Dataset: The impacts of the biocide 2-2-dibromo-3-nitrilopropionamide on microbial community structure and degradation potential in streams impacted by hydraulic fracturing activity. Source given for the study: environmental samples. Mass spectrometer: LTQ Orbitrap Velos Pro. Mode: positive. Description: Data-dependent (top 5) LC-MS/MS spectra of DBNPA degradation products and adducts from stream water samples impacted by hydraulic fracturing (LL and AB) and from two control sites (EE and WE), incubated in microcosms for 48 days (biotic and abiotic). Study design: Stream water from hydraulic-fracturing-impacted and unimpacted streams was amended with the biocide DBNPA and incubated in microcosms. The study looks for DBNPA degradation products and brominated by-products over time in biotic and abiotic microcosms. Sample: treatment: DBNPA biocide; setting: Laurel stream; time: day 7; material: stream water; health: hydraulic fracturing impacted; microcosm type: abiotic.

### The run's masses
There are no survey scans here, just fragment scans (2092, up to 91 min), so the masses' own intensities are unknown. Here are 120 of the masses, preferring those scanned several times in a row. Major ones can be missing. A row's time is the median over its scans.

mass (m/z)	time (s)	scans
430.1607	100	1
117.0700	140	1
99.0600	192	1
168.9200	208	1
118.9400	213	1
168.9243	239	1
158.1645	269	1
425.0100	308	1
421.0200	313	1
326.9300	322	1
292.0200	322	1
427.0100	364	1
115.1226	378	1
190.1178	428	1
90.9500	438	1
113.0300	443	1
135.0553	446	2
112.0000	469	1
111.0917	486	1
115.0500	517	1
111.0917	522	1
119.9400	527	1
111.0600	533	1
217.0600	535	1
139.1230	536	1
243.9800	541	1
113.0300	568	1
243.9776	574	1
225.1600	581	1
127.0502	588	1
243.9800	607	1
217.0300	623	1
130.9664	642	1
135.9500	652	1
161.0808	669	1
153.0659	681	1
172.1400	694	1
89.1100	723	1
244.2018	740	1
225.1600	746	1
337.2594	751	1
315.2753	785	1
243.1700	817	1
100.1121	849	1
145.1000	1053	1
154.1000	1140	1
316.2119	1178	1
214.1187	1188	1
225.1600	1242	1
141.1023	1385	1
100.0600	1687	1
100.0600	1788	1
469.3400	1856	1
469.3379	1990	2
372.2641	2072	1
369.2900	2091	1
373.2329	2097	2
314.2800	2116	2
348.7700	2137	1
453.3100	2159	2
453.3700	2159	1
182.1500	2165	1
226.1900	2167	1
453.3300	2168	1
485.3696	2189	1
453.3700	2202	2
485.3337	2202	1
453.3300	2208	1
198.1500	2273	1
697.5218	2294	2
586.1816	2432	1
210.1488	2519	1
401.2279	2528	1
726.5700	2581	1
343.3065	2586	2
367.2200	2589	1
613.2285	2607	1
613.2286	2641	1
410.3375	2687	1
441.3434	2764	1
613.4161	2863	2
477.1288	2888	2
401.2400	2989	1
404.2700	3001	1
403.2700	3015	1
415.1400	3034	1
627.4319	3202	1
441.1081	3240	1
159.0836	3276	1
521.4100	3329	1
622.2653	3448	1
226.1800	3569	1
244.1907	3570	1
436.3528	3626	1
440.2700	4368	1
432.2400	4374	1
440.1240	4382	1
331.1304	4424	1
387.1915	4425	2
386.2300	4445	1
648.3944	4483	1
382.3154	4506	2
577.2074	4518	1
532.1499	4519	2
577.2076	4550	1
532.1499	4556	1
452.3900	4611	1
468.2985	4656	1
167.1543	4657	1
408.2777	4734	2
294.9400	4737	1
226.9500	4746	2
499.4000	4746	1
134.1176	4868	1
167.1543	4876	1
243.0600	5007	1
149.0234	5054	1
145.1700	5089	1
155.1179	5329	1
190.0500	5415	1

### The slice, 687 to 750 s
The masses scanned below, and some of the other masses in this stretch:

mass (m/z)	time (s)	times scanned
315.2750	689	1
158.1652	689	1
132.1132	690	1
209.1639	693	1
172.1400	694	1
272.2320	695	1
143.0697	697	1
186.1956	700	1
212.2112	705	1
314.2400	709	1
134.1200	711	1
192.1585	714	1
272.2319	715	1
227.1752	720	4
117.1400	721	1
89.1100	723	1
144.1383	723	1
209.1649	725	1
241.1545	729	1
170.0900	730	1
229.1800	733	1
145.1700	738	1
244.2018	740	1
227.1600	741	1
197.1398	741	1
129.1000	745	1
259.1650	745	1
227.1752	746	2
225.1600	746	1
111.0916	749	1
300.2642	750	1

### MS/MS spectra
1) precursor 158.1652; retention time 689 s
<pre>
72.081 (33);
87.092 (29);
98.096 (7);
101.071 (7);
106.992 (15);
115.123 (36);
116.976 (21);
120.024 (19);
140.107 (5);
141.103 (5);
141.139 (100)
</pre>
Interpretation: Ion C8H20N3+, likely [M+H]+ of C8H19N3; structure open. Estimated probability 0.94.
Ranked candidates for C8H19N3 [M+H]+: 1,4,7-Triazacycloundecane, C1CCNCCNCCNC1, p=0.09; N=CCCCNCCCCN (in silico), p=0.05; not listed, p=0.86
Fragment ions: m/z 72.081 C4H10N+ (loss of C4H10N2); m/z 87.092 C4H11N2+ (loss of C4H9N); m/z 98.096 C6H12N+ (loss of C2H8N2); m/z 115.123 C6H15N2+ (loss of C2H5N); m/z 141.139 C8H17N2+ (loss of NH3)

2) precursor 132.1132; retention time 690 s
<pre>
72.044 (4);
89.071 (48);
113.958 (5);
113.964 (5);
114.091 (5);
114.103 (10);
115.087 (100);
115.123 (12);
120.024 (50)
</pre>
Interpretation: Ion C5H14N3O+, likely [M+H]+ of C5H13N3O; structure open. Estimated probability 0.85.
Fragment ions: m/z 72.044 C3H6NO+ (loss of C2H8N2); m/z 89.071 C3H9N2O+ (loss of C2H5N); m/z 114.103 C5H12N3+ (loss of H2O); m/z 115.087 C5H11N2O+ (loss of NH3)

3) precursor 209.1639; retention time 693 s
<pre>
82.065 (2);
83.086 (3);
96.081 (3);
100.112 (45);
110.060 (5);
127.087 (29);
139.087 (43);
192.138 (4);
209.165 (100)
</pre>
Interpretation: Ion C12H21N2O+, likely [M+H]+ of C12H20N2O; structure open. Estimated probability 0.92.
Fragment ions: m/z 82.065 C5H8N+ (loss of C7H13NO); m/z 83.086 C6H11+ (loss of C6H10N2O); m/z 96.081 C6H10N+ (loss of C6H11NO); m/z 100.112 C6H14N+ (loss of C6H7NO); m/z 110.060 C6H8NO+ (loss of C6H13N); m/z 127.087 C6H11N2O+ (loss of C6H10); m/z 139.087 C7H11N2O+ (loss of C5H10); m/z 192.138 C12H18NO+ (loss of NH3); m/z 209.165 C12H21N2O+ (precursor)

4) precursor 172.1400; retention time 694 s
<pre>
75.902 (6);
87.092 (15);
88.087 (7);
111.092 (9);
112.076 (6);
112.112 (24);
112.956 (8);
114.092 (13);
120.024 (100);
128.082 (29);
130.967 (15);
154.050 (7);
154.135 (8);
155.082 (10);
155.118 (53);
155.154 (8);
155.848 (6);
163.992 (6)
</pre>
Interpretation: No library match. No formula scored well.

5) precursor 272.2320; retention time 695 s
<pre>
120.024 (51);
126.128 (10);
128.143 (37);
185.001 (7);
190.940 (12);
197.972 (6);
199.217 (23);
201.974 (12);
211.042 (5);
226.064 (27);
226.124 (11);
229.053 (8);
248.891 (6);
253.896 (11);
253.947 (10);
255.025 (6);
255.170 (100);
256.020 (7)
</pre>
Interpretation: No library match. No formula scored well. Small ions: 128.143 C8H18N+, 126.128 C8H16N+.

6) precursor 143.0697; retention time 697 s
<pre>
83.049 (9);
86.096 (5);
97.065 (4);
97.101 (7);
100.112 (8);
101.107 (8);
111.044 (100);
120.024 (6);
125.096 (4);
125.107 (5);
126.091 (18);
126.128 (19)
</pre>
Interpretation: Ion C7H11O3+, likely [M+H]+ of C7H10O3; structure open. Estimated probability 0.92.
Ranked candidates for C7H10O3 [M+H]+: 2-methoxy-3,4-dimethyl-2H-furan-5-one, COC1OC(=O)C(C)=C1C, p=0.06; 5-methoxy-4,5-dimethylfuran-2-one, COC1(C)OC(=O)C=C1C, p=0.05; mesifurane, COC1=C(C)OC(C)C1=O, p=0.04; methyl 2-methyl-4-oxopent-2-enoate, COC(=O)C(C)=CC(C)=O, p=0.03; not listed, p=0.82
Fragment ions: m/z 83.049 C5H7O+ (loss of C2H4O2); m/z 97.065 C6H9O+ (loss of CH2O2); m/z 111.044 C6H7O2+ (loss of CH4O)

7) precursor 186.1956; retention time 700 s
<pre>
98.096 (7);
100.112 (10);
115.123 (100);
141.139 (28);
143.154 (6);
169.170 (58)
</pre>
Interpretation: Ion C10H24N3+, likely [M+H]+ of C10H23N3; structure open. Estimated probability 0.97.
Fragment ions: m/z 98.096 C6H12N+ (loss of C4H12N2); m/z 100.112 C6H14N+ (loss of C4H10N2); m/z 115.123 C6H15N2+ (loss of C4H9N); m/z 141.139 C8H17N2+ (loss of C2H7N); m/z 143.154 C8H19N2+ (loss of C2H5N); m/z 169.170 C10H21N2+ (loss of NH3)

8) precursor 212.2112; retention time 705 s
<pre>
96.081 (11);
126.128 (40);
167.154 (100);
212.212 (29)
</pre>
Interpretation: Ion C12H26N3+, likely [M+H]+ of C12H25N3; structure open. Estimated probability 0.97.
Fragment ions: m/z 96.081 C6H10N+ (loss of C6H16N2); m/z 126.128 C8H16N+ (loss of C4H10N2); m/z 167.154 C10H19N2+ (loss of C2H7N); m/z 212.212 C12H26N3+ (precursor)

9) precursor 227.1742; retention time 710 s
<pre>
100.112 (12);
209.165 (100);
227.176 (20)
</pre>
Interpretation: Ion C12H23N2O2+, likely [M+H]+ of C12H22N2O2; structure open. Estimated probability 0.80.
Ranked candidates for C12H22N2O2 [M+H]+: 1,8-diazacyclotetradecane-2,7-dione, O=C1CCCCC(=O)NCCCCCCN1, p=0.23; not listed, p=0.77
Fragment ions: m/z 100.112 C6H14N+ (loss of C6H9NO2); m/z 209.165 C12H21N2O+ (loss of H2O); m/z 227.176 C12H23N2O2+ (precursor)

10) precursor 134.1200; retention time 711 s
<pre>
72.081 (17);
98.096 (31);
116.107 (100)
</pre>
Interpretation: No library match. No formula scored well.

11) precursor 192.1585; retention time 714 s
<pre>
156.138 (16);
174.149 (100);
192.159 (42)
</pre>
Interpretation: Tentatively Triisopropanolamine, CC(O)CN(CC(C)O)CC(C)O or a related isomer (C9H21NO3, [M+H]+). Estimated probability 0.61. Likely class: Organonitrogen compounds.
Ranked candidates for C9H21NO3 [M+H]+: Triisopropanolamine, CC(O)CN(CC(C)O)CC(C)O, p=0.26; not listed, p=0.74
Fragment ions: m/z 156.138 C9H18NO+ (loss of 2 H2O); m/z 174.149 C9H20NO2+ (loss of H2O); m/z 192.159 C9H22NO3+ (precursor)

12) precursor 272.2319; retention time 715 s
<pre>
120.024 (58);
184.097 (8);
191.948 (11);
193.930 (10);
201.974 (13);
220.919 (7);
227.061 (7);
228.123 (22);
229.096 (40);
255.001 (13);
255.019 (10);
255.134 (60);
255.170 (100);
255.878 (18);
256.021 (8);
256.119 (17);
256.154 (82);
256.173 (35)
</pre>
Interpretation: Composition C14H30N3O2+; not identified further. A better scan would help confirm this. Some main peaks are unassigned, so the spectrum may be mixed.

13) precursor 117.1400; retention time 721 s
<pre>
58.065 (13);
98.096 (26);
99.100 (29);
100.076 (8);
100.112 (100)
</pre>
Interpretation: Ion C6H17N2+, likely [M+H]+ of C6H16N2; structure open. Estimated probability 0.87.
Fragment ions: m/z 58.065 C3H8N+ (loss of C3H9N); m/z 100.112 C6H14N+ (loss of NH3)

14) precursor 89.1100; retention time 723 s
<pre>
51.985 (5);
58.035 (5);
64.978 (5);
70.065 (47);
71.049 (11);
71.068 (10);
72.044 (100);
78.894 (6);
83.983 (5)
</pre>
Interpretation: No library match. No formula scored well.

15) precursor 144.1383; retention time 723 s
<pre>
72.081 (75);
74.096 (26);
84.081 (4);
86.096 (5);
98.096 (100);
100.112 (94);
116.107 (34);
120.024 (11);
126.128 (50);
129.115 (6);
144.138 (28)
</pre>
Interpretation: Ion C8H18NO+, likely [M+H]+ of C8H17NO; structure open. Estimated probability 0.91.
Ranked candidates for C8H17NO [M+H]+: 3-(diethylamino)butan-2-one, CCN(CC)C(C)C(C)=O, p=0.13; not listed, p=0.87
Fragment ions: m/z 72.081 C4H10N+ (loss of C4H8O); m/z 74.096 C4H12N+ (loss of C4H6O); m/z 84.081 C5H10N+ (loss of C3H8O); m/z 86.096 C5H12N+ (loss of C3H6O); m/z 98.096 C6H12N+ (loss of C2H6O); m/z 100.112 C6H14N+ (loss of C2H4O); m/z 116.107 C6H14NO+ (loss of C2H4); m/z 126.128 C8H16N+ (loss of H2O); m/z 144.138 C8H18NO+ (precursor)

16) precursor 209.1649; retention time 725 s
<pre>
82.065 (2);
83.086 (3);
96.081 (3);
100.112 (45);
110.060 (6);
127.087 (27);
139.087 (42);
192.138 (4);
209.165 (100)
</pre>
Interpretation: Composition C12H21N2O+; not identified further. Estimated probability 1.00.
Fragment ions: m/z 82.065 C5H8N+ (loss of C7H13NO); m/z 83.086 C6H11+ (loss of C6H10N2O); m/z 96.081 C6H10N+ (loss of C6H11NO); m/z 100.112 C6H14N+ (loss of C6H7NO); m/z 110.060 C6H8NO+ (loss of C6H13N); m/z 127.087 C6H11N2O+ (loss of C6H10); m/z 139.087 C7H11N2O+ (loss of C5H10); m/z 192.138 C12H18NO+ (loss of NH3); m/z 209.165 C12H21N2O+ (precursor)

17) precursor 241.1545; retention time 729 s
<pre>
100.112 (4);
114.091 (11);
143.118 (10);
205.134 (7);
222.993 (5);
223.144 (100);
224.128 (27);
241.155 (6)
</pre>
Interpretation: Ion C12H21N2O3+, likely [M+H]+ of C12H20N2O3; structure open. Estimated probability 0.85.
Fragment ions: m/z 100.112 C6H14N+ (loss of C6H7NO3); m/z 114.091 C6H12NO+ (loss of C6H9NO2); m/z 143.118 C7H15N2O+ (loss of C5H6O2); m/z 205.134 C12H17N2O+ (loss of 2 H2O); m/z 223.144 C12H19N2O2+ (loss of H2O); m/z 224.128 C12H18NO3+ (loss of NH3); m/z 241.155 C12H21N2O3+ (precursor)

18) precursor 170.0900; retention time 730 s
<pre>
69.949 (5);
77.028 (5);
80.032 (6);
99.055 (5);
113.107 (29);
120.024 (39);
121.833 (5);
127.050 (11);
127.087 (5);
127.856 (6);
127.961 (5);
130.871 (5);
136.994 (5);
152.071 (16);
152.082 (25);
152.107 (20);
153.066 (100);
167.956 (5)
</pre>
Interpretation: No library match. No formula scored well.

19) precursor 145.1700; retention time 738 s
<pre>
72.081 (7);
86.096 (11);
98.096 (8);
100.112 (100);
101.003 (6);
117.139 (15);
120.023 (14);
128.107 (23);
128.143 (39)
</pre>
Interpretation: Ion C8H21N2+, likely [M+H]+ of C8H20N2; structure open. Estimated probability 0.92.
Fragment ions: m/z 72.081 C4H10N+ (loss of C4H11N); m/z 86.096 C5H12N+ (loss of C3H9N); m/z 100.112 C6H14N+ (loss of C2H7N); m/z 117.139 C6H17N2+ (loss of C2H4); m/z 128.143 C8H18N+ (loss of NH3)

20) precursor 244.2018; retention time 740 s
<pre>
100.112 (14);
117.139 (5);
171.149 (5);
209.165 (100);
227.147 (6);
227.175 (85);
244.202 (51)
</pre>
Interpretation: Ion C12H26N3O2+, likely [M+H]+ of C12H25N3O2; structure open. Estimated probability 0.85.
Ranked candidates for C12H25N3O2 [M+H]+: N'-(6-aminohexyl)hexanediamide, NCCCCCCNC(=O)CCCCC(N)=O, p=0.14; not listed, p=0.86
Fragment ions: m/z 100.112 C6H14N+ (loss of C6H12N2O2); m/z 117.139 C6H17N2+ (loss of C6H9NO2); m/z 171.149 C9H19N2O+ (loss of C3H7NO); m/z 209.165 C12H21N2O+ (loss of H2O + NH3); m/z 227.175 C12H23N2O2+ (loss of NH3); m/z 244.202 C12H26N3O2+ (precursor)

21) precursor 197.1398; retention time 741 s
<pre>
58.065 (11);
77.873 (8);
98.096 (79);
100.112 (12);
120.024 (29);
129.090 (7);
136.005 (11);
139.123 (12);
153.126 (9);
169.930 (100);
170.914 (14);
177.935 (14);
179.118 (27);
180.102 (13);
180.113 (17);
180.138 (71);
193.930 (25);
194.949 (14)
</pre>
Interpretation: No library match. No formula scored well. Mass differences fit NH3 to 180.113. Small ions: 139.123 C8H15N2+, 100.112 C6H14N+, 98.096 C6H12N+, 58.065 C3H8N+.

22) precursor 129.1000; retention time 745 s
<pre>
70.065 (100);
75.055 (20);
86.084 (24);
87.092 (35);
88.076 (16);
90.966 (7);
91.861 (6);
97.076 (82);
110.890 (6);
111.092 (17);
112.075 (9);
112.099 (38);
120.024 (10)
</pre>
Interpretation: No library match. No formula scored well. Small ions: 87.092 C4H11N2+.

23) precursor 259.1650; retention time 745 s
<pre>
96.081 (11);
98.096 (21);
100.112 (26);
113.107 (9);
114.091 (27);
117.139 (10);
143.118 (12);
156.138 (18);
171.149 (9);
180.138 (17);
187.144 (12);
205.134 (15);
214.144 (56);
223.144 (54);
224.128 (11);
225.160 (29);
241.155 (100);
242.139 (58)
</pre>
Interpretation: Ion C12H23N2O4+, likely [M+H]+ of C12H22N2O4; structure open. Estimated probability 0.92.
Fragment ions: m/z 96.081 C6H10N+ (loss of C6H13NO4); m/z 98.096 C6H12N+ (loss of C6H11NO4); m/z 100.112 C6H14N+ (loss of C6H9NO4); m/z 113.107 C6H13N2+ (loss of C6H10O4); m/z 114.091 C6H12NO+ (loss of C6H11NO3); m/z 117.139 C6H17N2+ (loss of C6H6O4); m/z 143.118 C7H15N2O+ (loss of C5H8O3); m/z 156.138 C9H18NO+ (loss of C3H5NO3); m/z 171.149 C9H19N2O+ (loss of C3H4O3); m/z 180.138 C11H18NO+ (loss of CH5NO3); m/z 187.144 C9H19N2O2+ (loss of C3H4O2); m/z 205.134 C12H17N2O+ (loss of 3 H2O); m/z 214.144 C11H20NO3+ (loss of CH3NO); m/z 223.144 C12H19N2O2+ (loss of 2 H2O); m/z 224.128 C12H18NO3+ (loss of H2O + NH3); m/z 241.155 C12H21N2O3+ (loss of H2O); m/z 242.139 C12H20NO4+ (loss of NH3)

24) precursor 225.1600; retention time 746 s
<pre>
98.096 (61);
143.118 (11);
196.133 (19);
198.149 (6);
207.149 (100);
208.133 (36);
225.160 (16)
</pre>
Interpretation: Composition C12H21N2O2+; not identified further. Estimated probability 0.99.
Fragment ions: m/z 98.096 C6H12N+ (loss of C6H9NO2); m/z 143.118 C7H15N2O+ (loss of C5H6O); m/z 196.133 C11H18NO2+ (loss of CH3N); m/z 198.149 C11H20NO2+ (loss of HCN); m/z 207.149 C12H19N2O+ (loss of H2O); m/z 208.133 C12H18NO2+ (loss of NH3); m/z 225.160 C12H21N2O2+ (precursor)

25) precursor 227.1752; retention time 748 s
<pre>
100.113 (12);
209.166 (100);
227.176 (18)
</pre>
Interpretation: Ion C12H23N2O2+, likely [M+H]+ of C12H22N2O2; structure open. Estimated probability 0.80.
Ranked candidates for C12H22N2O2 [M+H]+: 1,8-diazacyclotetradecane-2,7-dione, O=C1CCCCC(=O)NCCCCCCN1, p=0.12; not listed, p=0.88
Fragment ions: m/z 100.113 C6H14N+ (loss of C6H9NO2); m/z 209.166 C12H21N2O+ (loss of H2O); m/z 227.176 C12H23N2O2+ (precursor)

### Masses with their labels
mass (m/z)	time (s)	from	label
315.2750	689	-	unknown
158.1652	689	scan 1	probably C8H19N3 [M+H]+
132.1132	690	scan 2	probably C5H13N3O [M+H]+
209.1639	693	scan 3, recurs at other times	probably C12H20N2O [M+H]+ (perhaps background, or a peak's tail)
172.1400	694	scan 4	unknown
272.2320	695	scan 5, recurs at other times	unknown (perhaps background, or a peak's tail)
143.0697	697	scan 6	probably C7H10O3 [M+H]+
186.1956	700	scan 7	probably C10H23N3 [M+H]+
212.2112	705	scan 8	probably C12H25N3 [M+H]+
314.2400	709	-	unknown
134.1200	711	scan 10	unknown
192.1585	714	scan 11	tentatively Triisopropanolamine or an isomer, C9H21NO3 [M+H]+, usually a lab contaminant
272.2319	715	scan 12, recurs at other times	probably C14H30N3O2+ (the spectrum may be mixed) (perhaps background, or a peak's tail)
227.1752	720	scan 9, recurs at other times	probably C12H22N2O2 [M+H]+ (perhaps background, or a peak's tail)
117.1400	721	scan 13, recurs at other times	probably C6H16N2 [M+H]+ (perhaps background, or a peak's tail)
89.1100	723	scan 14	unknown
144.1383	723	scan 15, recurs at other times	probably C8H17NO [M+H]+ (perhaps background, or a peak's tail)
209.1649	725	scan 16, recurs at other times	C12H21N2O+ (perhaps background, or a peak's tail)
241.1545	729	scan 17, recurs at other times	probably C12H20N2O3 [M+H]+ (perhaps background, or a peak's tail)
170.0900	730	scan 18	unknown
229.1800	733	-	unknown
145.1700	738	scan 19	probably C8H20N2 [M+H]+
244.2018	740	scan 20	probably C12H25N3O2 [M+H]+
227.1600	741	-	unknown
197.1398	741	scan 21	unknown
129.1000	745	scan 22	unknown
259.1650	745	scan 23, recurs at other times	probably C12H22N2O4 [M+H]+ (perhaps background, or a peak's tail)
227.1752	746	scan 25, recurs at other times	probably C12H22N2O2 [M+H]+ (perhaps background, or a peak's tail)
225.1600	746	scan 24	C12H21N2O2+
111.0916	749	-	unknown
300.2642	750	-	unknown